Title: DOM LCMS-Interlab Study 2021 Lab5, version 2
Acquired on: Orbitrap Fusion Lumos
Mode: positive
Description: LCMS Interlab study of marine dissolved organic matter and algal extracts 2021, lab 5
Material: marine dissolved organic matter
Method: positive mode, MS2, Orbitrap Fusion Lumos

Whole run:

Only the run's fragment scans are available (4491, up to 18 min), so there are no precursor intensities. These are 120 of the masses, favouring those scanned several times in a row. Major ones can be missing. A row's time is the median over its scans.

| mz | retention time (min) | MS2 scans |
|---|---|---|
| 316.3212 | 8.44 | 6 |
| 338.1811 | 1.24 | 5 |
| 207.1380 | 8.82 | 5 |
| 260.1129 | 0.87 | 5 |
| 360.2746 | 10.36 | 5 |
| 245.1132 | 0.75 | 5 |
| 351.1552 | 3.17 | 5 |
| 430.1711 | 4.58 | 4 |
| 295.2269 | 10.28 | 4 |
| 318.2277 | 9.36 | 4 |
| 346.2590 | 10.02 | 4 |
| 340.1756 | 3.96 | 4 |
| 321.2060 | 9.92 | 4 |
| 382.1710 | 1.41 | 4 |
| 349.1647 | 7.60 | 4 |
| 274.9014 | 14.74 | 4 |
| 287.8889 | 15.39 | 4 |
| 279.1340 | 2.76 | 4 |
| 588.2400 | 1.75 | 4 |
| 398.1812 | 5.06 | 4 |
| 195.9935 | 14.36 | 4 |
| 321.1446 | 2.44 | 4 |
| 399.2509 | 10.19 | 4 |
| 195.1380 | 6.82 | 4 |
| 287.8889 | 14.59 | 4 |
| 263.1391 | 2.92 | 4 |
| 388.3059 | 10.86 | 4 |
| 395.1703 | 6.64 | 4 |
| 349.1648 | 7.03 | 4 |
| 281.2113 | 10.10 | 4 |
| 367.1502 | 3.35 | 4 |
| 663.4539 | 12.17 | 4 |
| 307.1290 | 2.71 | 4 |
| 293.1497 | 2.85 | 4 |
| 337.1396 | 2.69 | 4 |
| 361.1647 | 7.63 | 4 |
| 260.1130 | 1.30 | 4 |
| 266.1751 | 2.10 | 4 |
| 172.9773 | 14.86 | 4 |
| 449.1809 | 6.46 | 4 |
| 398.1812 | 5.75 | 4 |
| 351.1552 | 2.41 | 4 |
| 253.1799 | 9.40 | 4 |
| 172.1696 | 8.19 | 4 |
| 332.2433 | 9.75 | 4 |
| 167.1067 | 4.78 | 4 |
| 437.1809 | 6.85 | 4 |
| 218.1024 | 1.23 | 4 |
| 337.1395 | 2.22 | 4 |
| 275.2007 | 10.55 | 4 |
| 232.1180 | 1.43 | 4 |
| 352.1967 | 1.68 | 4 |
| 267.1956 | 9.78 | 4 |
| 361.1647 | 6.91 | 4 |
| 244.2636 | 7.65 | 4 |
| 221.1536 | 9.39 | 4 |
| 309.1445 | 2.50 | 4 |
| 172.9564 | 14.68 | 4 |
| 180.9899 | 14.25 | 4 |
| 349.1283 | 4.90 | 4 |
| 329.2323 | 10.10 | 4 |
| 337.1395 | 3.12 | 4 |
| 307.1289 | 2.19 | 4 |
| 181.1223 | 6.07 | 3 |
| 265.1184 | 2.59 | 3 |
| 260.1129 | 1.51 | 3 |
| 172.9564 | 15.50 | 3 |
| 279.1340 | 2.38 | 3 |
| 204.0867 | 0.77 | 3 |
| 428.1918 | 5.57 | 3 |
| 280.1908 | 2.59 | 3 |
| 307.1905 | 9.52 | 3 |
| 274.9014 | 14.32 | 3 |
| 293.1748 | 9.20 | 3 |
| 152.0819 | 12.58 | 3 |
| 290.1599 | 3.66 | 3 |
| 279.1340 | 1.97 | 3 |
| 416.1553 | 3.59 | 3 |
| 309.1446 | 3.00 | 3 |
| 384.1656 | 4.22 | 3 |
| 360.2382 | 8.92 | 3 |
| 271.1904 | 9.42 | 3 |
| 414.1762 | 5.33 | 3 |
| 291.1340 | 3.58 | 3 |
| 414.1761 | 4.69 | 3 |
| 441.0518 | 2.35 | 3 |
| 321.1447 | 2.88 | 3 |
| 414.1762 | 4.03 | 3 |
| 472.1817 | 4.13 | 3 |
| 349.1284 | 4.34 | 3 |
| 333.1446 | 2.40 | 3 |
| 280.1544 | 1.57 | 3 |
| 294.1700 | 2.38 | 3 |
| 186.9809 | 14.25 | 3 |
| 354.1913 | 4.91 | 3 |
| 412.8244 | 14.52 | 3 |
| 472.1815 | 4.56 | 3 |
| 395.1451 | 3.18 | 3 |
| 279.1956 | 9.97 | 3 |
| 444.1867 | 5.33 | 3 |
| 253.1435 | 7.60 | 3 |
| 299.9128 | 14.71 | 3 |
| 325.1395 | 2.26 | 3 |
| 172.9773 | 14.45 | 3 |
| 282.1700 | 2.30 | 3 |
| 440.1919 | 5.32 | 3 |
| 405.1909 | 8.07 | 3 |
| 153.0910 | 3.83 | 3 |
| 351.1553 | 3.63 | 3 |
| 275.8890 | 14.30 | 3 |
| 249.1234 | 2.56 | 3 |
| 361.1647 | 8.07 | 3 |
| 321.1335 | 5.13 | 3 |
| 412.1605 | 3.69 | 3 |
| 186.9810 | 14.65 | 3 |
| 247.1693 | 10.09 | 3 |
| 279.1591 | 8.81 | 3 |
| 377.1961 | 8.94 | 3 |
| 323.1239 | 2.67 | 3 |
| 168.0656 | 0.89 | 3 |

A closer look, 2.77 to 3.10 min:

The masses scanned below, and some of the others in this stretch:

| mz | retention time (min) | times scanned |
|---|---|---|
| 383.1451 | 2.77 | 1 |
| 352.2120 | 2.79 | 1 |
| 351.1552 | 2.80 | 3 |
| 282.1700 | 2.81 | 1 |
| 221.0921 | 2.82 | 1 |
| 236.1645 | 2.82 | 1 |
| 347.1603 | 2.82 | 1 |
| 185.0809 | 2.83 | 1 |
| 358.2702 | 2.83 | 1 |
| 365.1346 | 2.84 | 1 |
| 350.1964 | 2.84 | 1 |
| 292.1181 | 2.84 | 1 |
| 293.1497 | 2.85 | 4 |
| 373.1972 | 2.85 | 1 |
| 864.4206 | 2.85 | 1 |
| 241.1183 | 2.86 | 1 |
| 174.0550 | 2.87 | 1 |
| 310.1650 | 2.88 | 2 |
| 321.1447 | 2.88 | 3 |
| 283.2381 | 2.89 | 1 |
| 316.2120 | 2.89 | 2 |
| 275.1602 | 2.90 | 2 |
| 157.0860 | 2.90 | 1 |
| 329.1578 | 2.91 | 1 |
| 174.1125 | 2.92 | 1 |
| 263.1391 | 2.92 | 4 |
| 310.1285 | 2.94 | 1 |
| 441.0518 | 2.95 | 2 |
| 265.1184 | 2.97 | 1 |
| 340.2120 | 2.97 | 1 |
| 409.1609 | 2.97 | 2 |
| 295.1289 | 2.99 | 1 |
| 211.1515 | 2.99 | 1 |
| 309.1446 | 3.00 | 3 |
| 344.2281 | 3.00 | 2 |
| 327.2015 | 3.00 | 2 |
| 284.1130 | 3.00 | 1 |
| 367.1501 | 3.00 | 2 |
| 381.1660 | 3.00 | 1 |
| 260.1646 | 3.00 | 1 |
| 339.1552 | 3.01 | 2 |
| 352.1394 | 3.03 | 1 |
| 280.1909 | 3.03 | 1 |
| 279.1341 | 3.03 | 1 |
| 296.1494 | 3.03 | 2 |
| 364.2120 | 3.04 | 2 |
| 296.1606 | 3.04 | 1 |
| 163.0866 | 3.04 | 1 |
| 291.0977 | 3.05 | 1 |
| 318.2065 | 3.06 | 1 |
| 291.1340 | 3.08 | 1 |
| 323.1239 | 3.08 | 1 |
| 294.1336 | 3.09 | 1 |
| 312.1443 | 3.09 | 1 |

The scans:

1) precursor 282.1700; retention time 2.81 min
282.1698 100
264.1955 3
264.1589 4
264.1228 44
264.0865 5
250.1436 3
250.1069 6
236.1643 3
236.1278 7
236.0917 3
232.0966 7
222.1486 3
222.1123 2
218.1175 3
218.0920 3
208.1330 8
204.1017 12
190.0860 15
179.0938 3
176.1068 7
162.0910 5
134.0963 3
Ion C15H24NO4+, likely [M+H]+ of C15H23NO4; structure open.

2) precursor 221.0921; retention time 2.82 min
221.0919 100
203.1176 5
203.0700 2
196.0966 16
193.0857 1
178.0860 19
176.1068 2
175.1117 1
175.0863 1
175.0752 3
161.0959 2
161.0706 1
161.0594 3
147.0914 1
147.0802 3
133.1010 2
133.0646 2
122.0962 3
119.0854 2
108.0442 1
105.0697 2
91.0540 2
Best ion formula, uncertain: C11H13N2O3+. Estimated probability 0.79.
Peak formulas, by exact mass: m/z 91.0540 C7H7+; m/z 105.0697 C8H9+; m/z 108.0442 C6H6NO+; m/z 119.0854 C9H11+; m/z 122.0962 C8H12N+ loss of C3HNO3; m/z 133.0646 C9H9O+ loss of C2H4N2O2; m/z 133.1010 C10H13+ loss of CN2O3; m/z 147.0802 C10H11O+ loss of CH2N2O2; m/z 147.0914 C9H11N2+ loss of C2H2O3; m/z 161.0594 C10H9O2+ loss of CH4N2O; m/z 161.0706 C9H9N2O+ loss of C2H4O2; m/z 175.0863 C10H11N2O+ loss of CH2O2; m/z 178.0860 C10H12NO2+ loss of HNCO; m/z 221.0919 C11H13N2O3+ (precursor)

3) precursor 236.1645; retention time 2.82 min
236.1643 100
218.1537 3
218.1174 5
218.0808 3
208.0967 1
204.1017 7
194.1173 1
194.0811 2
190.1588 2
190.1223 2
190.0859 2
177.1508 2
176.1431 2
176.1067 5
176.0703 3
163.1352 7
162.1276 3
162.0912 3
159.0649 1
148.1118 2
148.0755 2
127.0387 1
Ion C14H22NO2+, likely [M+H]+ of C14H21NO2; structure open. Estimated probability 0.85.
Peak formulas, by exact mass: m/z 148.0755 C9H10NO+ loss of C5H12O; m/z 148.1118 C10H14N+ loss of C4H8O2; m/z 162.0912 C10H12NO+ loss of C4H10O; m/z 162.1276 C11H16N+ loss of C3H6O2; m/z 163.1352 C11H17N+•; m/z 176.1067 C11H14NO+ loss of C3H8O; m/z 176.1431 C12H18N+ loss of C2H4O2; m/z 177.1508 C12H19N+•; m/z 190.1223 C12H16NO+ loss of C2H6O; m/z 190.1588 C13H20N+ loss of CH2O2; m/z 194.1173 C11H16NO2+ loss of C3H6; m/z 218.1537 C14H20NO+ loss of H2O; m/z 236.1643 C14H22NO2+ (precursor)

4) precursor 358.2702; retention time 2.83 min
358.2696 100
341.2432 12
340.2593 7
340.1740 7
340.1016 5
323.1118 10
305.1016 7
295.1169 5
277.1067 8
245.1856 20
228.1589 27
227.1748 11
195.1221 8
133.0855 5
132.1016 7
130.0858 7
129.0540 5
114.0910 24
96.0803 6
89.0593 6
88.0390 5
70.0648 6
[M+H]+ of C18H35N3O4; best candidate, uncertain: 6-[6-(6-aminohexanoylamino)hexanoylamino]hexanoic acid, NCCCCCC(=O)NCCCCCC(=O)NCCCCCC(=O)O. Estimated probability 0.51.
Candidates for C18H35N3O4 [M+H]+, with the chance of each: 6-[6-(6-aminohexanoylamino)hexanoylamino]hexanoic acid, NCCCCCC(=O)NCCCCCC(=O)NCCCCCC(=O)O, p=0.51; other, p=0.49
Peak formulas, by exact mass: m/z 70.0648 C4H8N+; m/z 88.0390 C3H6NO2+; m/z 96.0803 C6H10N+; m/z 114.0910 C6H12NO+; m/z 129.0540 C6H9O3+; m/z 130.0858 C6H12NO2+; m/z 132.1016 C6H14NO2+; m/z 227.1748 C12H23N2O2+; m/z 228.1589 C12H22NO3+; m/z 245.1856 C12H25N2O3+; m/z 340.2593 C18H34N3O3+ loss of H2O; m/z 341.2432 C18H33N2O4+ loss of NH3; m/z 358.2696 C18H36N3O4+ (precursor)

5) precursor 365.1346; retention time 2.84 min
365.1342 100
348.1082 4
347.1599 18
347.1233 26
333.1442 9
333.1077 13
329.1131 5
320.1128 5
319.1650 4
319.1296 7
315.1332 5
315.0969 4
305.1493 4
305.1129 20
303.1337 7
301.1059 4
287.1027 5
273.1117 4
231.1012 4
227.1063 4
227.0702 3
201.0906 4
Best ion formula, uncertain: C17H21N2O7+. Estimated probability 0.61.
Peak formulas, by exact mass: m/z 201.0906 C13H13O2+; m/z 227.0702 C14H11O3+; m/z 227.1063 C15H15O2+; m/z 231.1012 C14H15O3+; m/z 273.1117 C16H17O4+ loss of CH4N2O3; m/z 287.1027 C15H15N2O4+ loss of C2H6O3; m/z 303.1337 C16H19N2O4+ loss of CH2O3; m/z 305.1129 C15H17N2O5+ loss of C2H4O2; m/z 315.0969 C16H15N2O5+; m/z 320.1128 C16H18NO6+ loss of CH3NO; m/z 329.1131 C17H17N2O5+ loss of 2 H2O; m/z 333.1077 C16H17N2O6+ loss of CH4O; m/z 347.1233 C17H19N2O6+ loss of H2O; m/z 348.1082 C17H18NO7+ loss of NH3; m/z 365.1342 C17H21N2O7+ (precursor)

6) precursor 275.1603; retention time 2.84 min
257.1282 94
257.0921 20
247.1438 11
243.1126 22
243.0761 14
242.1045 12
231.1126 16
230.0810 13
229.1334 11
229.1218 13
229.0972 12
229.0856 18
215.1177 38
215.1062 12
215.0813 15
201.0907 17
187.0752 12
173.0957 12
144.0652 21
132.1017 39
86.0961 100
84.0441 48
Ion C12H23N2O5+, likely [M+H]+ of C12H22N2O5; structure open.

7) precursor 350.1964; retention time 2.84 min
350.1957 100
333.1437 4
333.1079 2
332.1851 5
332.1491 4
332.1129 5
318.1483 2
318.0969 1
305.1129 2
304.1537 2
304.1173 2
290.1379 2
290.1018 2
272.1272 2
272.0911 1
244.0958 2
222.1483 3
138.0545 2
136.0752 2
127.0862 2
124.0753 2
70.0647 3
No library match. No formula scored well. Losses from the precursor: H2O to 332.1851, C2H6O to 304.1537. Small ions: 138.0545 C7H8NO2+, 136.0752 C8H10NO+, 127.0862 C6H11N2O+, 124.0753 C7H10NO+, 70.0647 C4H8N+. Often a marker: 136.0752 (tyrosine immonium), 70.0647 (proline immonium); isomers are possible.

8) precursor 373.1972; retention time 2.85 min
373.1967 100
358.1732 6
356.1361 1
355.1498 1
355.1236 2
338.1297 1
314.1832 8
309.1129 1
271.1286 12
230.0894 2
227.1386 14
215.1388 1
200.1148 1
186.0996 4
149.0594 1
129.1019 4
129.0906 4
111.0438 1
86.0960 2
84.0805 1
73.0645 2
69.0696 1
Best ion formula, uncertain: C17H29N2O7+. Estimated probability 0.53.
Peak formulas, by exact mass: m/z 69.0696 C5H9+; m/z 73.0645 C4H9O+; m/z 84.0805 C5H10N+; m/z 86.0960 C5H12N+; m/z 111.0438 C6H7O2+; m/z 129.0906 C7H13O2+; m/z 129.1019 C6H13N2O+; m/z 149.0594 C9H9O2+; m/z 215.1388 C10H19N2O3+; m/z 227.1386 C11H19N2O3+; m/z 230.0894 C9H14N2O5+•; m/z 271.1286 C12H19N2O5+; m/z 314.1832 C15H26N2O5+•; m/z 358.1732 C16H26N2O7+•; m/z 373.1967 C17H29N2O7+ (precursor)

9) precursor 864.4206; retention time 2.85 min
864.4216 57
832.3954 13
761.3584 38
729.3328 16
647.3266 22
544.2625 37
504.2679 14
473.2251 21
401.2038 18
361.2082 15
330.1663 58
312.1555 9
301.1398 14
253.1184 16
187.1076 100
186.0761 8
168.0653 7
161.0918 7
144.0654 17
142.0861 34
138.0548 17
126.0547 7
Ion C36H62N7O17+, likely [M+H]+ of C36H61N7O17; structure open. Estimated probability 0.90. Class: Carboxylic acids and derivatives.
Peak formulas, by exact mass: m/z 126.0547 C6H8NO2+; m/z 138.0548 C7H8NO2+; m/z 142.0861 C7H12NO2+; m/z 144.0654 C6H10NO3+; m/z 161.0918 C6H13N2O3+; m/z 168.0653 C8H10NO3+; m/z 187.1076 C8H15N2O3+; m/z 361.2082 C15H29N4O6+; m/z 401.2038 C19H31NO8+•; m/z 544.2625 C25H40N2O11+•; m/z 647.3266 C31H51O14+; m/z 864.4216 C36H62N7O17+ (precursor)

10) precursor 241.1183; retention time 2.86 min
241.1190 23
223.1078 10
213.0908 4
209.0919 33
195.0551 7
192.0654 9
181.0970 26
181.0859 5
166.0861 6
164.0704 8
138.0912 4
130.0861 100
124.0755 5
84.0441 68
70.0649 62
The ion is C11H17N2O4+. Estimated probability 1.00. Class: Carboxylic acids and derivatives. Possibly formed in the source.
Peak formulas, by exact mass: m/z 70.0649 C4H8N+; m/z 84.0441 C4H6NO+; m/z 124.0755 C7H10NO+; m/z 130.0861 C6H12NO2+; m/z 138.0912 C8H12NO+; m/z 164.0704 C9H10NO2+ loss of C2H7NO2; m/z 166.0861 C9H12NO2+ loss of C2H5NO2; m/z 181.0859 C10H13O3+ loss of CH4N2O; m/z 181.0970 C9H13N2O2+ loss of C2H4O2; m/z 192.0654 C10H10NO3+; m/z 209.0919 C10H13N2O3+ loss of CH4O; m/z 223.1078 C11H15N2O3+ loss of H2O; m/z 241.1190 C11H17N2O4+ (precursor)

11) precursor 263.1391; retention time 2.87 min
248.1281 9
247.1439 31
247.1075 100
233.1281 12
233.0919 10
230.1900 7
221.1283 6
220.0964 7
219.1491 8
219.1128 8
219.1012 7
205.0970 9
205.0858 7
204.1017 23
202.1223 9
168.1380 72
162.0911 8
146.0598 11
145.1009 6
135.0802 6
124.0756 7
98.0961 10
Best ion formula, uncertain: C14H19N2O3+. Possibly formed in the source. Estimated probability 0.86.
Peak formulas, by exact mass: m/z 98.0961 C6H12N+; m/z 124.0756 C7H10NO+; m/z 135.0802 C9H11O+; m/z 145.1009 C11H13+; m/z 146.0598 C9H8NO+; m/z 162.0911 C10H12NO+; m/z 202.1223 C13H16NO+ loss of CH3NO2; m/z 204.1017 C12H14NO2+ loss of C2H5NO; m/z 205.0858 C12H13O3+ loss of C2H6N2; m/z 205.0970 C11H13N2O2+ loss of C3H6O; m/z 219.1012 C13H15O3+ loss of CH4N2; m/z 219.1128 C12H15N2O2+ loss of C2H4O; m/z 219.1491 C13H19N2O+ loss of CO2; m/z 220.0964 C12H14NO3+ loss of C2H5N; m/z 221.1283 C12H17N2O2+ loss of C2H2O; m/z 233.0919 C12H13N2O3+ loss of C2H6; m/z 233.1281 C13H17N2O2+ loss of CH2O; m/z 247.1075 C13H15N2O3+ loss of CH4

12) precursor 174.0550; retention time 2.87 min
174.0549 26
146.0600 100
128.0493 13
Ion C10H8NO2+, likely [M+H]+ of C10H7NO2; structure open. Estimated probability 0.99.
Candidates for C10H7NO2 [M+H]+, with the chance of each: 2-quinolinecarboxylic acid, O=C(O)c1ccc2ccccc2n1, p=0.47; other, p=0.53
Peak formulas, by exact mass: m/z 128.0493 C9H6N+ loss of CH2O2; m/z 146.0600 C9H8NO+ loss of CO; m/z 174.0549 C10H8NO2+ (precursor)

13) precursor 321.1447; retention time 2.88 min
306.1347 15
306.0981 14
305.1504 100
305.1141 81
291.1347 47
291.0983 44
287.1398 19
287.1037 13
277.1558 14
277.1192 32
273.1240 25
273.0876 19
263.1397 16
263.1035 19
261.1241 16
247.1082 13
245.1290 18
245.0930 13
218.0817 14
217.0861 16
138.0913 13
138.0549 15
The ion is C16H21N2O5+. This scan alone may not settle the call.

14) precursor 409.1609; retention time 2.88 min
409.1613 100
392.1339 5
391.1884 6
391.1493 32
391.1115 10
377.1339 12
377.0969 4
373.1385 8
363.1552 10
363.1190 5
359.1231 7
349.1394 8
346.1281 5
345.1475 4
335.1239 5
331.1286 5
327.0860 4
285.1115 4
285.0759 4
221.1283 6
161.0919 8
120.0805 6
Ion C19H25N2O8+, likely [M+H]+ of C19H24N2O8; structure open. This scan alone may not settle the call. Estimated probability 0.78.
Peak formulas, by exact mass: m/z 120.0805 C8H10N+; m/z 161.0919 C6H13N2O3+; m/z 221.1283 C12H17N2O2+; m/z 285.0759 C16H13O5+; m/z 285.1115 C17H17O4+; m/z 327.0860 C18H15O6+; m/z 331.1286 C17H19N2O5+ loss of C2H6O3; m/z 335.1239 C16H19N2O6+ loss of C3H6O2; m/z 346.1281 C18H20NO6+ loss of CH5NO2; m/z 349.1394 C17H21N2O6+ loss of C2H4O2; m/z 359.1231 C18H19N2O6+; m/z 363.1190 C17H19N2O7+ loss of C2H6O; m/z 363.1552 C18H23N2O6+ loss of CH2O2; m/z 373.1385 C19H21N2O6+ loss of 2 H2O; m/z 377.1339 C18H21N2O7+ loss of CH4O; m/z 391.1493 C19H23N2O7+ loss of H2O; m/z 392.1339 C19H22NO8+ loss of NH3; m/z 409.1613 C19H25N2O8+ (precursor)

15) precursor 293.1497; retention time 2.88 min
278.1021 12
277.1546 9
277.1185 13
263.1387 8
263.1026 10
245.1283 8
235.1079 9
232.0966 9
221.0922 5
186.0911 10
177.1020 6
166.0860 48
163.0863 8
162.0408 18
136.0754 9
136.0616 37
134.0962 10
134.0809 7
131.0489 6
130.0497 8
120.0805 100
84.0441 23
Best ion formula, uncertain: C15H21N2O4+. Estimated probability 0.52.
Peak formulas, by exact mass: m/z 84.0441 C4H6NO+; m/z 120.0805 C8H10N+; m/z 130.0497 C5H8NO3+; m/z 131.0489 C9H7O+; m/z 134.0809 C5H12NO3+; m/z 134.0962 C9H12N+; m/z 136.0754 C8H10NO+; m/z 163.0863 C9H11N2O+; m/z 166.0860 C9H12NO2+; m/z 177.1020 C10H13N2O+; m/z 186.0911 C12H12NO+; m/z 221.0922 C11H13N2O3+ loss of C4H8O; m/z 232.0966 C13H14NO3+ loss of C2H7NO; m/z 235.1079 C12H15N2O3+ loss of C3H6O; m/z 245.1283 C14H17N2O2+ loss of CH4O2; m/z 263.1026 C13H15N2O4+ loss of C2H6; m/z 263.1387 C14H19N2O3+ loss of CH2O; m/z 277.1185 C14H17N2O4+ loss of CH4

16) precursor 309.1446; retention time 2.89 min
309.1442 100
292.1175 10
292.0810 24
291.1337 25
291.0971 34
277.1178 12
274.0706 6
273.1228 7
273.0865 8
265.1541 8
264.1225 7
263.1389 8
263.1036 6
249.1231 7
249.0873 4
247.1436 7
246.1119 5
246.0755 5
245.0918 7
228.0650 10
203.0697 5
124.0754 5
Best ion formula, uncertain: C15H21N2O5+. Estimated probability 0.67.
Peak formulas, by exact mass: m/z 124.0754 C7H10NO+; m/z 203.0697 C12H11O3+; m/z 228.0650 C13H10NO3+; m/z 245.0918 C13H13N2O3+; m/z 246.0755 C13H12NO4+; m/z 246.1119 C14H16NO3+ loss of CH5NO2; m/z 247.1436 C14H19N2O2+ loss of CH2O3; m/z 249.0873 C12H13N2O4+ loss of C3H8O; m/z 249.1231 C13H17N2O3+ loss of C2H4O2; m/z 263.1389 C14H19N2O3+ loss of CH2O2; m/z 264.1225 C14H18NO4+ loss of CH3NO; m/z 265.1541 C14H21N2O3+ loss of CO2; m/z 273.1228 C15H17N2O3+ loss of 2 H2O; m/z 277.1178 C14H17N2O4+ loss of CH4O; m/z 291.1337 C15H19N2O4+ loss of H2O; m/z 292.1175 C15H18NO5+ loss of NH3; m/z 309.1442 C15H21N2O5+ (precursor)

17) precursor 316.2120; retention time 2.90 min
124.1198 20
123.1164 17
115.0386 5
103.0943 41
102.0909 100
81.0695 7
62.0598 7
Ion C16H30NO5+, likely [M+H]+ of C16H29NO5; structure open. Estimated probability 0.89. Class: Fatty Acyls.
Candidates for C16H29NO5 [M+H]+, with the chance of each: COC(=O)CCC(=O)OCCN1C(C)(C)CC(O)CC1(C)C, p=0.11; CC1(C)CC(OC(=O)CCCC(=O)O)CC(C)(C)N1CCO (in silico), p=0.03; COC(=O)CCC(=O)OC1CC(C)(C)N(CCO)C(C)(C)C1 (in silico), p=0.03; other, p=0.83
Peak formulas, by exact mass: m/z 62.0598 C2H8NO+; m/z 81.0695 C6H9+; m/z 102.0909 C5H12NO+; m/z 115.0386 C5H7O3+; m/z 123.1164 C9H15+

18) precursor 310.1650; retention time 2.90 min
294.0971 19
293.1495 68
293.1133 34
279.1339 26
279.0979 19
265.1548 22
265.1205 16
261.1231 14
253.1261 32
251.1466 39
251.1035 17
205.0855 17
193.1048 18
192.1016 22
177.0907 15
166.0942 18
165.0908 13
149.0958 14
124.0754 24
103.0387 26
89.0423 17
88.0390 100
Best ion formula, uncertain: C16H24NO5+. This scan alone may not settle the call. Some main peaks are unassigned, so the spectrum may be mixed.

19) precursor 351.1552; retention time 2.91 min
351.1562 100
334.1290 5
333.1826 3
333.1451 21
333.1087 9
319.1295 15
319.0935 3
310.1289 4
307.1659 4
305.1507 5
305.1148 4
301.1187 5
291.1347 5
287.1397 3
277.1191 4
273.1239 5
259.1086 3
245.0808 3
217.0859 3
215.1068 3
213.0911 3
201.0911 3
The ion is C17H23N2O6+.

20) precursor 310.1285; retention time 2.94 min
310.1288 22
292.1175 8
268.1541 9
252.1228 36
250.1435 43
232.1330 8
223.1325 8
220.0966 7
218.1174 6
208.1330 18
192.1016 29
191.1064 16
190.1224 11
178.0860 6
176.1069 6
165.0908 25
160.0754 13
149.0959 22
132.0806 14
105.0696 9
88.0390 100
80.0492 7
The ion is C15H20NO6+. Estimated probability 1.00.
Peak formulas, by exact mass: m/z 80.0492 C5H6N+; m/z 88.0390 C3H6NO2+; m/z 105.0696 C8H9+; m/z 132.0806 C9H10N+; m/z 149.0959 C10H13O+; m/z 160.0754 C10H10NO+; m/z 165.0908 C10H13O2+; m/z 176.1069 C11H14NO+; m/z 178.0860 C10H12NO2+; m/z 190.1224 C12H16NO+; m/z 191.1064 C12H15O2+; m/z 192.1016 C11H14NO2+; m/z 208.1330 C12H18NO2+; m/z 218.1174 C13H16NO2+ loss of C2H4O4; m/z 220.0966 C12H14NO3+ loss of C3H6O3; m/z 223.1325 C13H19O3+ loss of C2HNO3; m/z 232.1330 C14H18NO2+ loss of CH2O4; m/z 252.1228 C13H18NO4+ loss of C2H2O2; m/z 292.1175 C15H18NO5+ loss of H2O; m/z 310.1288 C15H20NO6+ (precursor)

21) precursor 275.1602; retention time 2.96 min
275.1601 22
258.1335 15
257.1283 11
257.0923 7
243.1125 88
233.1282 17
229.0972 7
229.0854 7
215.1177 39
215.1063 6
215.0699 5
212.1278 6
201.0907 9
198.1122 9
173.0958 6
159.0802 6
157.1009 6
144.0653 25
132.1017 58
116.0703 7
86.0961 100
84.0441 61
Ion C12H23N2O5+, likely [M+H]+ of C12H22N2O5; structure open. Estimated probability 0.98. Class: Carboxylic acids and derivatives.
Candidates for C12H22N2O5 [M+H]+, with the chance of each: COC(=O)C(N)CCC(=O)NC(CC(C)C)C(=O)O (in silico), p=0.10; other, p=0.90
Peak formulas, by exact mass: m/z 84.0441 C4H6NO+; m/z 86.0961 C5H12N+; m/z 116.0703 C5H10NO2+; m/z 132.1017 C6H14NO2+; m/z 144.0653 C6H10NO3+; m/z 159.0802 C11H11O+; m/z 198.1122 C10H16NO3+ loss of C2H7NO2; m/z 212.1278 C11H18NO3+ loss of CH5NO2; m/z 258.1335 C12H20NO5+ loss of NH3; m/z 275.1601 C12H23N2O5+ (precursor)

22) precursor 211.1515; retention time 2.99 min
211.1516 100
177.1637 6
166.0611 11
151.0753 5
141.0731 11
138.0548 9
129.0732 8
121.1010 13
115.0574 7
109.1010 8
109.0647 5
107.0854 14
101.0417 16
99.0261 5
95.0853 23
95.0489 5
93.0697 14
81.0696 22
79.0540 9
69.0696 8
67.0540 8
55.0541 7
The ion is C13H23S+. Estimated probability 0.99.
Peak formulas, by exact mass: m/z 55.0541 C4H7+; m/z 67.0540 C5H7+; m/z 69.0696 C5H9+; m/z 79.0540 C6H7+; m/z 81.0696 C6H9+; m/z 93.0697 C7H9+; m/z 95.0853 C7H11+; m/z 99.0261 C5H7S+; m/z 101.0417 C5H9S+; m/z 107.0854 C8H11+; m/z 109.1010 C8H13+; m/z 115.0574 C6H11S+ loss of C7H12; m/z 121.1010 C9H13+ loss of C4H10S; m/z 129.0732 C7H13S+ loss of C6H10; m/z 141.0731 C8H13S+ loss of C5H10; m/z 177.1637 C13H21+ loss of H2S; m/z 211.1516 C13H23S+ (precursor)

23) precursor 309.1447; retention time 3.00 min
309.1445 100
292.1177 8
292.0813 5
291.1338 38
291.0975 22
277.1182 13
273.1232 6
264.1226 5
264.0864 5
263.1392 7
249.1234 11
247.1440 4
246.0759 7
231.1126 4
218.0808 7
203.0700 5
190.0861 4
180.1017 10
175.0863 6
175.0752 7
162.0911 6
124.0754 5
Best ion formula, uncertain: C15H21N2O5+. Estimated probability 0.89.
Peak formulas, by exact mass: m/z 124.0754 C7H10NO+; m/z 162.0911 C10H12NO+; m/z 175.0752 C11H11O2+; m/z 175.0863 C10H11N2O+; m/z 180.1017 C10H14NO2+; m/z 190.0861 C11H12NO2+; m/z 203.0700 C12H11O3+; m/z 218.0808 C12H12NO3+ loss of C3H9NO2; m/z 231.1126 C13H15N2O2+ loss of C2H6O3; m/z 246.0759 C13H12NO4+; m/z 247.1440 C14H19N2O2+ loss of CH2O3; m/z 249.1234 C13H17N2O3+ loss of C2H4O2; m/z 263.1392 C14H19N2O3+ loss of CH2O2; m/z 264.0864 C13H14NO5+ loss of C2H7N; m/z 264.1226 C14H18NO4+ loss of CH3NO; m/z 273.1232 C15H17N2O3+ loss of 2 H2O; m/z 277.1182 C14H17N2O4+ loss of CH4O; m/z 291.1338 C15H19N2O4+ loss of H2O; m/z 292.1177 C15H18NO5+ loss of NH3; m/z 309.1445 C15H21N2O5+ (precursor)

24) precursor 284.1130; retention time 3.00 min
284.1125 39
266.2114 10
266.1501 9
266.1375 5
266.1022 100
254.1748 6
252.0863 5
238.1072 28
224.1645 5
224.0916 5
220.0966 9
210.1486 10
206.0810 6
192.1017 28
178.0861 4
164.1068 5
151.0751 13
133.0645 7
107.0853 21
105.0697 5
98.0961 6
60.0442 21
Ion C13H18NO6+, likely [M+H]+ of C13H17NO6; structure open. Estimated probability 0.88.
Peak formulas, by exact mass: m/z 60.0442 C2H6NO+; m/z 98.0961 C6H12N+; m/z 105.0697 C8H9+; m/z 107.0853 C8H11+; m/z 133.0645 C9H9O+; m/z 151.0751 C9H11O2+; m/z 164.1068 C10H14NO+; m/z 178.0861 C10H12NO2+; m/z 192.1017 C11H14NO2+ loss of C2H4O4; m/z 206.0810 C11H12NO3+ loss of C2H6O3; m/z 220.0966 C12H14NO3+ loss of CH2O2 + H2O; m/z 224.0916 C11H14NO4+ loss of C2H4O2; m/z 238.1072 C12H16NO4+ loss of CH2O2; m/z 252.0863 C12H14NO5+ loss of CH4O; m/z 266.1022 C13H16NO5+ loss of H2O; m/z 284.1125 C13H18NO6+ (precursor)

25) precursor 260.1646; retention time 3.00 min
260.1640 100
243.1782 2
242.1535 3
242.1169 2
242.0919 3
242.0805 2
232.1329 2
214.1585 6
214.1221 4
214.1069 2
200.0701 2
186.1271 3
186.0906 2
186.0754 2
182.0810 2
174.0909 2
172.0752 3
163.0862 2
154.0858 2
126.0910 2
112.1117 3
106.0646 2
The ion is C16H22NO2+. Estimated probability 0.98.
Peak formulas, by exact mass: m/z 106.0646 C7H8N+; m/z 112.1117 C7H14N+; m/z 126.0910 C7H12NO+; m/z 154.0858 C8H12NO2+; m/z 172.0752 C11H10NO+ loss of C5H12O; m/z 174.0909 C11H12NO+ loss of C5H10O; m/z 186.0906 C12H12NO+ loss of C4H10O; m/z 186.1271 C13H16N+ loss of C3H6O2; m/z 214.1221 C14H16NO+ loss of C2H6O; m/z 214.1585 C15H20N+ loss of CH2O2; m/z 232.1329 C14H18NO2+ loss of C2H4; m/z 242.1535 C16H20NO+ loss of H2O; m/z 260.1640 C16H22NO2+ (precursor)

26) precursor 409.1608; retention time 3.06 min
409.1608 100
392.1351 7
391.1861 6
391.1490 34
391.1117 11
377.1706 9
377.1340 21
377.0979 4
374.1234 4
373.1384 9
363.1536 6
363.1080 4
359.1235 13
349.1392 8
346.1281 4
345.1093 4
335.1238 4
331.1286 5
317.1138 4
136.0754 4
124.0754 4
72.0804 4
Ion C19H25N2O8+, likely [M+H]+ of C19H24N2O8; structure open. Estimated probability 0.82.
Peak formulas, by exact mass: m/z 72.0804 C4H10N+; m/z 124.0754 C7H10NO+; m/z 136.0754 C8H10NO+; m/z 331.1286 C17H19N2O5+ loss of C2H6O3; m/z 335.1238 C16H19N2O6+ loss of C3H6O2; m/z 346.1281 C18H20NO6+ loss of CH5NO2; m/z 349.1392 C17H21N2O6+ loss of C2H4O2; m/z 359.1235 C18H19N2O6+; m/z 363.1536 C18H23N2O6+ loss of CH2O2; m/z 373.1384 C19H21N2O6+ loss of 2 H2O; m/z 374.1234 C19H20NO7+ loss of H2O + NH3; m/z 377.1340 C18H21N2O7+ loss of CH4O; m/z 391.1490 C19H23N2O7+ loss of H2O; m/z 409.1608 C19H25N2O8+ (precursor)

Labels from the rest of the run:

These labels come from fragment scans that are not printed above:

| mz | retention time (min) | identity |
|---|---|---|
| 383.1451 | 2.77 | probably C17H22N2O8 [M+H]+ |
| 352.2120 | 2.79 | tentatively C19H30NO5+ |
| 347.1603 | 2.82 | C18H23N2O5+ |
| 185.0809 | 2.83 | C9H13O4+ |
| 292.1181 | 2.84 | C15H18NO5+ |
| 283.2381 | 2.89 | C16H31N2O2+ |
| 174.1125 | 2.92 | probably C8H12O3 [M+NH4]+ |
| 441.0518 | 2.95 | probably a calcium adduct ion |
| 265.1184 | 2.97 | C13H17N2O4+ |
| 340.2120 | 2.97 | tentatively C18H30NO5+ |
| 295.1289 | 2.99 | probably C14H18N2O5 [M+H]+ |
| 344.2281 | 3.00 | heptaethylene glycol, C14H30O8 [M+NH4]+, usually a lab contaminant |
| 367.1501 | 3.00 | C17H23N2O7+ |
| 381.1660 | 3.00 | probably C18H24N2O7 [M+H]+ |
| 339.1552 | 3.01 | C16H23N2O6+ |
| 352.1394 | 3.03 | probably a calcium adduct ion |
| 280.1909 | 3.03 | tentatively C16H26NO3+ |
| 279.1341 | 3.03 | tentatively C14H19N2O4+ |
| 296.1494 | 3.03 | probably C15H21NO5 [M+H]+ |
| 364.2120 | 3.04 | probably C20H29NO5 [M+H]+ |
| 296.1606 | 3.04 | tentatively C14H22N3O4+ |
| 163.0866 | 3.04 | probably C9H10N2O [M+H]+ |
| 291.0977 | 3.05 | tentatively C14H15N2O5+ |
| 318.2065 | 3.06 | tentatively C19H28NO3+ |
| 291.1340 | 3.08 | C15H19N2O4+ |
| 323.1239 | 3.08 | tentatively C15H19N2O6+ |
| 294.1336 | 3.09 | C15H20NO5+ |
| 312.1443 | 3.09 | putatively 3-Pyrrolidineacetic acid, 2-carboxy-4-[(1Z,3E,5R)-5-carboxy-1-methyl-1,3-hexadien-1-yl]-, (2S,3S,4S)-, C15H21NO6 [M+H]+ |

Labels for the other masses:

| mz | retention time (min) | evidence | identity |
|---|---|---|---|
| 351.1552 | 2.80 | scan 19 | probably C17H23N2O6+ |
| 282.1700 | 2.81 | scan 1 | probably C15H23NO4 [M+H]+ |
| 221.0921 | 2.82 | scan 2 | tentatively C11H13N2O3+ |
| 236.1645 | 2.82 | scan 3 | probably C14H21NO2 [M+H]+ |
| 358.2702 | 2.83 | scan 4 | tentatively 6-[6-(6-aminohexanoylamino)hexanoylamino]hexanoic acid, C18H35N3O4 [M+H]+, usually a lab contaminant |
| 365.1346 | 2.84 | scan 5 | tentatively C17H21N2O7+ |
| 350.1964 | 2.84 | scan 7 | no label |
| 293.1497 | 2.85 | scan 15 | tentatively C15H21N2O4+ |
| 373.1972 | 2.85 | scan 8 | tentatively C17H29N2O7+ |
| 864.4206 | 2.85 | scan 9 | probably C36H61N7O17 [M+H]+ |
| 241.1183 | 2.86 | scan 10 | C11H17N2O4+ |
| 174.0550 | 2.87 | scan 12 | probably C10H7NO2 [M+H]+ |
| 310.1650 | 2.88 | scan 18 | tentatively C16H24NO5+ (the spectrum may be mixed) |
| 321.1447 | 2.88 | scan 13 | probably C16H21N2O5+ |
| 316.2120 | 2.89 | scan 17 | probably C16H29NO5 [M+H]+ |
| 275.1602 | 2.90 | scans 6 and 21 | probably C12H22N2O5 [M+H]+ |
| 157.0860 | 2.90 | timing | probably [M+H]+ of the molecule that gives 174.1125 (C8H12O3) |
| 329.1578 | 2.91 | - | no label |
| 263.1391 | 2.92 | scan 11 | tentatively C14H19N2O3+ |
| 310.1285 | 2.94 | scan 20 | C15H20NO6+ |
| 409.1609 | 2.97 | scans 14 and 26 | probably C19H24N2O8 [M+H]+ |
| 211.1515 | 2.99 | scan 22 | C13H23S+ |
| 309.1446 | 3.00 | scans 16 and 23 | tentatively C15H21N2O5+ |
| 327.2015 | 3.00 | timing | probably [M+H]+ of the molecule that gives 344.2281 (heptaethylene glycol), usually a lab contaminant |
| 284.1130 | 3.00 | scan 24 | probably C13H17NO6 [M+H]+ |
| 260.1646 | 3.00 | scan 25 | C16H22NO2+ |

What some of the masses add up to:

- At 2.92 min, 2 masses probably come from one molecule, C8H12O3: 174.1125 [M+NH4]+ and 157.0860 [M+H]+.
- At 3.00 min, 2 masses probably come from one molecule, heptaethylene glycol (C14H30O8), usually a lab contaminant: 344.2281 [M+NH4]+ and 327.2015 [M+H]+.